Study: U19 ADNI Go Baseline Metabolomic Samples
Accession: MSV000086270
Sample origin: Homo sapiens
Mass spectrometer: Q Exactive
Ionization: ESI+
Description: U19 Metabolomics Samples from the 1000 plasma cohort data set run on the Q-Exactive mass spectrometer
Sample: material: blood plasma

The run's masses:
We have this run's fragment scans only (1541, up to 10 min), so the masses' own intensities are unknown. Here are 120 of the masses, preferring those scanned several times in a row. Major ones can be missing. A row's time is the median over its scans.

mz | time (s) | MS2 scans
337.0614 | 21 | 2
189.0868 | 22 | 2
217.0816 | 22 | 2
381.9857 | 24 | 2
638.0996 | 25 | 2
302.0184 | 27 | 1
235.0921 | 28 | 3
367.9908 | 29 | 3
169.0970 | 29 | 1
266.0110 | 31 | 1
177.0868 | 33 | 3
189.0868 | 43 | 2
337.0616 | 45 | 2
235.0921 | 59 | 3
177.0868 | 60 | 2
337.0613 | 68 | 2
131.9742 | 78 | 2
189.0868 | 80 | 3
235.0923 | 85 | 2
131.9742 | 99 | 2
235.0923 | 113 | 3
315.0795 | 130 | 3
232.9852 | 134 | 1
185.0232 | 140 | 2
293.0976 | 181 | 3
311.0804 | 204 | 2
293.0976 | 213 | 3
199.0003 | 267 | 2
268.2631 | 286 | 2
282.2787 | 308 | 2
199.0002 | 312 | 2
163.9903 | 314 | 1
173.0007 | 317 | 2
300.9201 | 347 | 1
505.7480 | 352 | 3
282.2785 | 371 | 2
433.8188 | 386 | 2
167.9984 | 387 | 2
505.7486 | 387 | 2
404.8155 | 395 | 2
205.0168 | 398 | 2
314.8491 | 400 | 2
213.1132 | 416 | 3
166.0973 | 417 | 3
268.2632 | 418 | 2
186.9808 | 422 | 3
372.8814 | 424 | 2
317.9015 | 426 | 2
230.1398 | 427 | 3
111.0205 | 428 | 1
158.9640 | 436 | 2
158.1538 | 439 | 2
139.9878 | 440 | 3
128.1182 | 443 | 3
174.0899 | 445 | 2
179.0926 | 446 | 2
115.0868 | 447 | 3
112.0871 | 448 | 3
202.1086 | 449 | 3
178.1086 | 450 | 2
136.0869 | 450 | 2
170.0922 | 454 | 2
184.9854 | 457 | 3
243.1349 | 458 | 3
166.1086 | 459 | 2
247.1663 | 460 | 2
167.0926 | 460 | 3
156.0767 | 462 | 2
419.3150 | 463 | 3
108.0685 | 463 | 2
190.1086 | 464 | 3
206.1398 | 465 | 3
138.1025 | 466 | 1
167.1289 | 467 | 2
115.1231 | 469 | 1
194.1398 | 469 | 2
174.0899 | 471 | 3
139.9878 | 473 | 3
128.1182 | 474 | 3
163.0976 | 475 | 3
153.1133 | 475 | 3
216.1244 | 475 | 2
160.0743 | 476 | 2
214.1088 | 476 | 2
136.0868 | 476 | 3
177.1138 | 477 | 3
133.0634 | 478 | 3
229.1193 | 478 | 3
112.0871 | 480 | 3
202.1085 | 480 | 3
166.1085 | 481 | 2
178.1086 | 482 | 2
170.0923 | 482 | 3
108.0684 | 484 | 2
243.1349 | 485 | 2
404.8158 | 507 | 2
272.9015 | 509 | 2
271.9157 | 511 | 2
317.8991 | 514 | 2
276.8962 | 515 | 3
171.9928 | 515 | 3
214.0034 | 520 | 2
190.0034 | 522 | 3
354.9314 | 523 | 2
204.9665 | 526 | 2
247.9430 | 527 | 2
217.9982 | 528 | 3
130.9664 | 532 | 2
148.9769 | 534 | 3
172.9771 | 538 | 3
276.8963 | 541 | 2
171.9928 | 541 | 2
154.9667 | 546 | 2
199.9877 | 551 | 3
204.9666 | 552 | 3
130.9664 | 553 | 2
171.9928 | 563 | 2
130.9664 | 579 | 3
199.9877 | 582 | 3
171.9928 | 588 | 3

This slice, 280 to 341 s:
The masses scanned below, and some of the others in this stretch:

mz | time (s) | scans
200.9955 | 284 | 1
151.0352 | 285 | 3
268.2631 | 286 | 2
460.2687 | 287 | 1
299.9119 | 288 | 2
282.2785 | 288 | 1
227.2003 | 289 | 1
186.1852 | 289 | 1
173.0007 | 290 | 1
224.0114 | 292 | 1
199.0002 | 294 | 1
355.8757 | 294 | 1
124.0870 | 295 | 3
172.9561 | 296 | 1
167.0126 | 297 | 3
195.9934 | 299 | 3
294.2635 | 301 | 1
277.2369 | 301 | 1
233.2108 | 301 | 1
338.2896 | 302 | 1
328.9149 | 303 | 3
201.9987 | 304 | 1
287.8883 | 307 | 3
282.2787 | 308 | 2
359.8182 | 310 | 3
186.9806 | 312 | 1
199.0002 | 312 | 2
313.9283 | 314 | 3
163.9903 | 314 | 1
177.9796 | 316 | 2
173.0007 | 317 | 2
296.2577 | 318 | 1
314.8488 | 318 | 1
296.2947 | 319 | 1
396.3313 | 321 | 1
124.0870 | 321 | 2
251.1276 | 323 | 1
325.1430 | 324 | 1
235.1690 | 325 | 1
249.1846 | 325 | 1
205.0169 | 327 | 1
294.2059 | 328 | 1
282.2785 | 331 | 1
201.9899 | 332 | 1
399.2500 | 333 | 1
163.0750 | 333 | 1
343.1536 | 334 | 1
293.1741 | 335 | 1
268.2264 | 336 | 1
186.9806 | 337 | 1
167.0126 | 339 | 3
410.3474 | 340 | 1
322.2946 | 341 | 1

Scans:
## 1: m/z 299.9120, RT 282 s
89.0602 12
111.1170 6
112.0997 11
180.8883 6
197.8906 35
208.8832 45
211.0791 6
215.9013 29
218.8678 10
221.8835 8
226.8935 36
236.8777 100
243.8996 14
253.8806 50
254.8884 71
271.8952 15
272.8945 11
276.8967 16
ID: Likely inorganic or metal-containing ion.

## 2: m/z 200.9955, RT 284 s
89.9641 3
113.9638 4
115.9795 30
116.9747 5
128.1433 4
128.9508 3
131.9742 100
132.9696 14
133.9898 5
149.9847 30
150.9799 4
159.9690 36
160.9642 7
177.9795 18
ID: Likely inorganic or metal-containing ion.

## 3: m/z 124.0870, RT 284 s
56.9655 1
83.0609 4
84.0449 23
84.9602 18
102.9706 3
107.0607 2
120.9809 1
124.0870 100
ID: Best ion formula, uncertain: C6H10N3+. The call may need more than this one scan.

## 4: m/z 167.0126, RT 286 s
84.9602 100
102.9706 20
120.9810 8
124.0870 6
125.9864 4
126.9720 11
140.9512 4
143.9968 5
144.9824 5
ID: Likely inorganic or metal-containing ion.

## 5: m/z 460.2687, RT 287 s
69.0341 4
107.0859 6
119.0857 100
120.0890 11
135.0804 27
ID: Formula candidates: C26H38NO6+, score 0.85. Under C26H38NO6+: peaks explained: 135.0804 C9H11O+, 119.0857 C9H11+, 107.0859 C8H11+. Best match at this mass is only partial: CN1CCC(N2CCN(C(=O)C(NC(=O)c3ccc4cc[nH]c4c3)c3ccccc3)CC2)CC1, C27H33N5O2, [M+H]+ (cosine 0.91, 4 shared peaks).

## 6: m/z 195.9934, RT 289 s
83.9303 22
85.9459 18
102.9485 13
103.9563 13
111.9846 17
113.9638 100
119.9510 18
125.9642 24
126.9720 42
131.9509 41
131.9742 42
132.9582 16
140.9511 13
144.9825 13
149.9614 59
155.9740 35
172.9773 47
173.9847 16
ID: Likely inorganic or metal-containing ion.

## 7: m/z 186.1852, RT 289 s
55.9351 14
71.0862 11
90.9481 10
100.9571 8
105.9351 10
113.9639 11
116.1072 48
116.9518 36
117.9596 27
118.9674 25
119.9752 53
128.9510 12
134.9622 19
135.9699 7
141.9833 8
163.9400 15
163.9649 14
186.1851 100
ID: C11H24NO+; most likely C11H23NO as [M+H]+. No structure assigned. Much of the strong signal is not assigned to this ion.

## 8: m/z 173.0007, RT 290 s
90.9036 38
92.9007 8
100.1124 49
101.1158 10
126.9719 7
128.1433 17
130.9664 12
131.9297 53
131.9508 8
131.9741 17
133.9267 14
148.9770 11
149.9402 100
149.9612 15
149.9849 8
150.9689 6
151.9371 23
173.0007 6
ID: Likely inorganic or metal-containing ion.

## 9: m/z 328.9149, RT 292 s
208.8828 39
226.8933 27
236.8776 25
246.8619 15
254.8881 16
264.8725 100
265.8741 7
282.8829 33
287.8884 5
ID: Likely inorganic or metal-containing ion.

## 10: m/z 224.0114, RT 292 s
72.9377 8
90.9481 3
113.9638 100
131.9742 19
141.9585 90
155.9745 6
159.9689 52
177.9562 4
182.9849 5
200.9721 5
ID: Likely inorganic or metal-containing ion.

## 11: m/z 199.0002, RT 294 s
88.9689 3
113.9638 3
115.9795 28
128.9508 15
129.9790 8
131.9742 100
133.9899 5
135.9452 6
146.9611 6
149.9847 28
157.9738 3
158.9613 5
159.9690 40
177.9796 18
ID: Likely inorganic or metal-containing ion.

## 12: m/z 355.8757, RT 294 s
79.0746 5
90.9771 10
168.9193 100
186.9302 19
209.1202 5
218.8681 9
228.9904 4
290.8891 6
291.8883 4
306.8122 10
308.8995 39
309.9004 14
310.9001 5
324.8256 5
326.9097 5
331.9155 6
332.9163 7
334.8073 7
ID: Likely inorganic or metal-containing ion.

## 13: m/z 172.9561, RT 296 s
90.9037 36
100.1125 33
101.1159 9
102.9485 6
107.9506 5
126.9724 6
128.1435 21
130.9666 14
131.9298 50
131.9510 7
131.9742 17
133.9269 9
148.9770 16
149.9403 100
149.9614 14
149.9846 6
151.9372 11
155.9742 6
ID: Likely inorganic or metal-containing ion.

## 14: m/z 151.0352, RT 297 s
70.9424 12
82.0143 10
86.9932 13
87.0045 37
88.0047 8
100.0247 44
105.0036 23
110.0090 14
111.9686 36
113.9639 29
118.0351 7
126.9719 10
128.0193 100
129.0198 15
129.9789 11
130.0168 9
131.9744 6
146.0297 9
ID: Probably not a sample metabolite as such: magnesium adduct ion, MgC5H7N2O2+.

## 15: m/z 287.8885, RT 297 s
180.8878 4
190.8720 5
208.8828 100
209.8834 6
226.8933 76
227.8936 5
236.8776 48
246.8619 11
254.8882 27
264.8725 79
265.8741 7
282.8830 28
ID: Likely inorganic or metal-containing ion.

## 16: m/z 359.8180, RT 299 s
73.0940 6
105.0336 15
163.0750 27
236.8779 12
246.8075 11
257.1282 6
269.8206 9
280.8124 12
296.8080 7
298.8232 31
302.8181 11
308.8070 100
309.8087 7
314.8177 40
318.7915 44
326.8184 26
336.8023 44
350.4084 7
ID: Likely inorganic or metal-containing ion.

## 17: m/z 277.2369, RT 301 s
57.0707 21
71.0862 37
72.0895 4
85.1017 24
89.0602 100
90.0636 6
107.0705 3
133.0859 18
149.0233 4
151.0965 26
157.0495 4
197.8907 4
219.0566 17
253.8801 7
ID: [M+H]+ of C15H32O4; best candidate, uncertain: 2-[2-(2-nonoxyethoxy)ethoxy]ethanol, CCCCCCCCCOCCOCCOCCO. Class: Organooxygen compounds.
Peak formulas, by exact mass:
- 151.0965 = C6H15O4+
- 85.1017 = C6H13+
- 71.0862 = C5H11+
- 57.0707 = C4H9+
Candidates for C15H32O4 [M+H]+, with the chance of each:
- 2-[2-(2-nonoxyethoxy)ethoxy]ethanol, CCCCCCCCCOCCOCCOCCO: 0.60
- other: 0.40

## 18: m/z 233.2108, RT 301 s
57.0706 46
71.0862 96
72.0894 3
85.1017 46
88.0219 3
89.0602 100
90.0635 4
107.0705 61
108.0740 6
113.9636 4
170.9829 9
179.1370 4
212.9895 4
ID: [M+H]+ of C13H28O3; best candidate, uncertain: 2-(2-nonoxyethoxy)ethanol, CCCCCCCCCOCCOCCO. Class: Organooxygen compounds.
Peak formulas, by exact mass:
- 107.0705 = C4H11O3+
- 85.1017 = C6H13+
- 71.0862 = C5H11+
- 57.0706 = C4H9+
Candidates for C13H28O3 [M+H]+, with the chance of each:
- 2-(2-nonoxyethoxy)ethanol, CCCCCCCCCOCCOCCO: 0.57
- 2-[2-(7-methyloctoxy)ethoxy]ethanol, CC(C)CCCCCCOCCOCCO: 0.04
- other: 0.39

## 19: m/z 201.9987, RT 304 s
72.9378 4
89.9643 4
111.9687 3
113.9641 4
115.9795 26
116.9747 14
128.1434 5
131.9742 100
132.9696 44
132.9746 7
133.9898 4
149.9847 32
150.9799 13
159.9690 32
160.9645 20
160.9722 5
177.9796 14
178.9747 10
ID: Likely inorganic or metal-containing ion.

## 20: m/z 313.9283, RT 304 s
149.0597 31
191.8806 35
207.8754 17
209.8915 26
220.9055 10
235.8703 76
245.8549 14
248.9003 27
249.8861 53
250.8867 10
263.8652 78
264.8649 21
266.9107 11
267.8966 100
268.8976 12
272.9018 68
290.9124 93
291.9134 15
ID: Likely inorganic or metal-containing ion.

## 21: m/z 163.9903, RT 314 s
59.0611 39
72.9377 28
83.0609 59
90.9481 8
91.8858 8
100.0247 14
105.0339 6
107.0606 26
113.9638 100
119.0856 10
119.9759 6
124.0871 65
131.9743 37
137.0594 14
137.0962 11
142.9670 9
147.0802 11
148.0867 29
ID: Formula: undetermined. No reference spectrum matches.

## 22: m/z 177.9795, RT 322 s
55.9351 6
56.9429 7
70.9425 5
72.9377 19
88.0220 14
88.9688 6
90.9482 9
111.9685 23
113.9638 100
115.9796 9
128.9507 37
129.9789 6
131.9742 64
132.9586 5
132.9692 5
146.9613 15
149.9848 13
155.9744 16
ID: Likely inorganic or metal-containing ion.

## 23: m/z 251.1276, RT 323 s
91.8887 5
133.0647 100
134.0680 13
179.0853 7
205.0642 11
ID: C14H19O4+; most likely C14H18O4 as [M+H]+. No structure assigned.
Peak formulas, by exact mass:
- 179.0853 = C14H11+
- 133.0647 = C9H9O+
Candidates for C14H18O4 [M+H]+, with the chance of each:
- Cinoxate, CCOCCOC(=O)C=Cc1ccc(OC)cc1: 0.39
- other: 0.61

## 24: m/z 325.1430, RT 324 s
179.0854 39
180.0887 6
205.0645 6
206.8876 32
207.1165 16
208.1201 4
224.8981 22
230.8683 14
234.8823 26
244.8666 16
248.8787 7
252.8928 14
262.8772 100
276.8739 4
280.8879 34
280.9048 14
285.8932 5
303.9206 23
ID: The ion is C20H21O4+. A better scan would help confirm this. Much of the strong signal is not assigned to this ion.

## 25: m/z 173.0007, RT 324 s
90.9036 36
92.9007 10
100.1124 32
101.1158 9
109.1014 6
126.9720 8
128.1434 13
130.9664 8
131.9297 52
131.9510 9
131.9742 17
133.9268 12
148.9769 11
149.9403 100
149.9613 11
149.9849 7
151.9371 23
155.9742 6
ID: Likely inorganic or metal-containing ion.

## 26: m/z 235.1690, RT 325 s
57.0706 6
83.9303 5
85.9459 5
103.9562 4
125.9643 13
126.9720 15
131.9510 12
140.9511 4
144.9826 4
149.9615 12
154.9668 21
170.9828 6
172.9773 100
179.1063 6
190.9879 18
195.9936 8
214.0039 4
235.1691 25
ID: The ion is C15H23O2+. A better scan would help confirm this. Much of the strong signal is not assigned to this ion.

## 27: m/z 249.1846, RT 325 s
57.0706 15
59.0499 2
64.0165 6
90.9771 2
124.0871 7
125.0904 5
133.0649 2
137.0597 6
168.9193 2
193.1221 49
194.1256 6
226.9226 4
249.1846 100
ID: [M+H]+ of C16H24O2; best candidate, uncertain: 3',5'-Bis(tert-butyl)-4'-hydroxyacetophenone, CC(=O)c1cc(C(C)(C)C)c(O)c(C(C)(C)C)c1.
Peak formulas, by exact mass:
- 249.1846 = precursor
- 193.1221 = C12H17O2+
- 137.0597 = C8H9O2+
- 133.0649 = C9H9O+
- 57.0706 = C4H9+
Candidates for C16H24O2 [M+H]+, with the chance of each:
- 3',5'-Bis(tert-butyl)-4'-hydroxyacetophenone, CC(=O)c1cc(C(C)(C)C)c(O)c(C(C)(C)C)c1: 0.70
- methyl 3,5-ditert-butylbenzoate, COC(=O)c1cc(C(C)(C)C)cc(C(C)(C)C)c1: 0.06
- 3,5-ditert-butyl-2-methoxybenzaldehyde, COc1c(C=O)cc(C(C)(C)C)cc1C(C)(C)C: 0.04
- other: 0.20

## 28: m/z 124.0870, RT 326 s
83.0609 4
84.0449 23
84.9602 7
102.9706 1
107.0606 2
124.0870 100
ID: Best ion formula, uncertain: C6H10N3+.

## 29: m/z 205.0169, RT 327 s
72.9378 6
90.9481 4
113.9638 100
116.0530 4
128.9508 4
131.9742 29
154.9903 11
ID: Likely inorganic or metal-containing ion.

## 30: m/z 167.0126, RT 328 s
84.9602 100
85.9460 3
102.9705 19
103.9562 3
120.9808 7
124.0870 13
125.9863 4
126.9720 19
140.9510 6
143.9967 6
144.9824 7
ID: Likely inorganic or metal-containing ion.

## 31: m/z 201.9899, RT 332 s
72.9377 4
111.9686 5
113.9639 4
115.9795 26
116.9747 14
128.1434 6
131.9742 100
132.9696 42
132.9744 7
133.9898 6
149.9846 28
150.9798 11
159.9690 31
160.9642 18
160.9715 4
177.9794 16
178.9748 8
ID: Likely inorganic or metal-containing ion.

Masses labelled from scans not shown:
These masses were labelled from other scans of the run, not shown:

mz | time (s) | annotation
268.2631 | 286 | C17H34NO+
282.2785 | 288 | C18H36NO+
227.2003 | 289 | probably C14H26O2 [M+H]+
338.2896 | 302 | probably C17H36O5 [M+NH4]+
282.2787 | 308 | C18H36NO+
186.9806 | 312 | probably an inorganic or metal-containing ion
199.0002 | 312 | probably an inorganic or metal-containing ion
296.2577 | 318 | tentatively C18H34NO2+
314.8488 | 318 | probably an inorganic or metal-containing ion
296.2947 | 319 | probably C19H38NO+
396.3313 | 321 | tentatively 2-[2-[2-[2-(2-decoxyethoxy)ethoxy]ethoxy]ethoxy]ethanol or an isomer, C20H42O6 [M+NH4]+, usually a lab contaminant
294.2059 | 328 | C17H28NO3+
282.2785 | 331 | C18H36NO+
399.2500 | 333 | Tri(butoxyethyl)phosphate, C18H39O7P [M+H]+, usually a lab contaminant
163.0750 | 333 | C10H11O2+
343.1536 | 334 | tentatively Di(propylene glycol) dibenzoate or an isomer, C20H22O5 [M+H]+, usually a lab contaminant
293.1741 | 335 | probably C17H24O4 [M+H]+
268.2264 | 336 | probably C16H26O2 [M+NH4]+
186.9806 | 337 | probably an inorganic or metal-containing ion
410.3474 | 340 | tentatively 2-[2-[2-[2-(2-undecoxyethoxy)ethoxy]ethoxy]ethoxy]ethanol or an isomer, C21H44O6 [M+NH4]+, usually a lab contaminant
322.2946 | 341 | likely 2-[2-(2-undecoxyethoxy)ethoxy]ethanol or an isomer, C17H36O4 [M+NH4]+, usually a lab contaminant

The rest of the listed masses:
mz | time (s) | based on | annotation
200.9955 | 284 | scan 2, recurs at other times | probably an inorganic or metal-containing ion (perhaps background, or a peak's tail)
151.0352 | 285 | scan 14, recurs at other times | probably a magnesium adduct ion (perhaps background, or a peak's tail)
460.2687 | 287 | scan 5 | unknown
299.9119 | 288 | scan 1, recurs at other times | probably an inorganic or metal-containing ion (perhaps background, or a peak's tail)
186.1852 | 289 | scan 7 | probably C11H23NO [M+H]+ (the spectrum may be mixed)
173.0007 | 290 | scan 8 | probably an inorganic or metal-containing ion
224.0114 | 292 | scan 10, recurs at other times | probably an inorganic or metal-containing ion (perhaps background, or a peak's tail)
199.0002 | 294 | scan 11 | probably an inorganic or metal-containing ion
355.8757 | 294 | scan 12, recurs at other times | probably an inorganic or metal-containing ion (perhaps background, or a peak's tail)
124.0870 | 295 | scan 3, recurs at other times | tentatively C6H10N3+ (perhaps background, or a peak's tail)
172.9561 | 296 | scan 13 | probably an inorganic or metal-containing ion
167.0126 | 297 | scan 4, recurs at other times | probably an inorganic or metal-containing ion (perhaps background, or a peak's tail)
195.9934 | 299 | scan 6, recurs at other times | probably an inorganic or metal-containing ion (perhaps background, or a peak's tail)
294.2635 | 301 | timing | probably [M+NH4]+ of the molecule that gives 277.2369 (tentatively 2-[2-(2-nonoxyethoxy)ethoxy]ethanol), usually a lab contaminant
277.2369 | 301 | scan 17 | tentatively 2-[2-(2-nonoxyethoxy)ethoxy]ethanol, C15H32O4 [M+H]+, usually a lab contaminant
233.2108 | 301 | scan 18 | tentatively 2-(2-nonoxyethoxy)ethanol, C13H28O3 [M+H]+, usually a lab contaminant
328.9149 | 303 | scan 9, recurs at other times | probably an inorganic or metal-containing ion (perhaps background, or a peak's tail)
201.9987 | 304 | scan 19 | probably an inorganic or metal-containing ion
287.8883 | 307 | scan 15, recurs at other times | probably an inorganic or metal-containing ion (perhaps background, or a peak's tail)
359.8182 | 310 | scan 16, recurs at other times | probably an inorganic or metal-containing ion (perhaps background, or a peak's tail)
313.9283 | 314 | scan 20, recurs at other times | probably an inorganic or metal-containing ion (perhaps background, or a peak's tail)
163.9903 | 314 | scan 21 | unknown
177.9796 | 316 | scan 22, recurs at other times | probably an inorganic or metal-containing ion (perhaps background, or a peak's tail)
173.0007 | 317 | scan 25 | probably an inorganic or metal-containing ion
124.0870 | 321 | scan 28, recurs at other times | tentatively C6H10N3+ (perhaps background, or a peak's tail)
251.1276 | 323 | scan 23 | probably C14H18O4 [M+H]+
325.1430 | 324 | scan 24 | probably C20H21O4+ (the spectrum may be mixed)
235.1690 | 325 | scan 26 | probably C15H23O2+ (the spectrum may be mixed)
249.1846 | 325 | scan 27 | tentatively 3',5'-Bis(tert-butyl)-4'-hydroxyacetophenone, C16H24O2 [M+H]+, usually a lab contaminant
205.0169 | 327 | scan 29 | probably an inorganic or metal-containing ion
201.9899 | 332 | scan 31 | probably an inorganic or metal-containing ion
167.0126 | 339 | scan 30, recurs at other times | probably an inorganic or metal-containing ion (perhaps background, or a peak's tail)

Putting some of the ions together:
- At 301 s, 2 masses probably come from one molecule, tentatively 2-[2-(2-nonoxyethoxy)ethoxy]ethanol (C15H32O4), usually a lab contaminant: 277.2369 [M+H]+ and 294.2635 [M+NH4]+.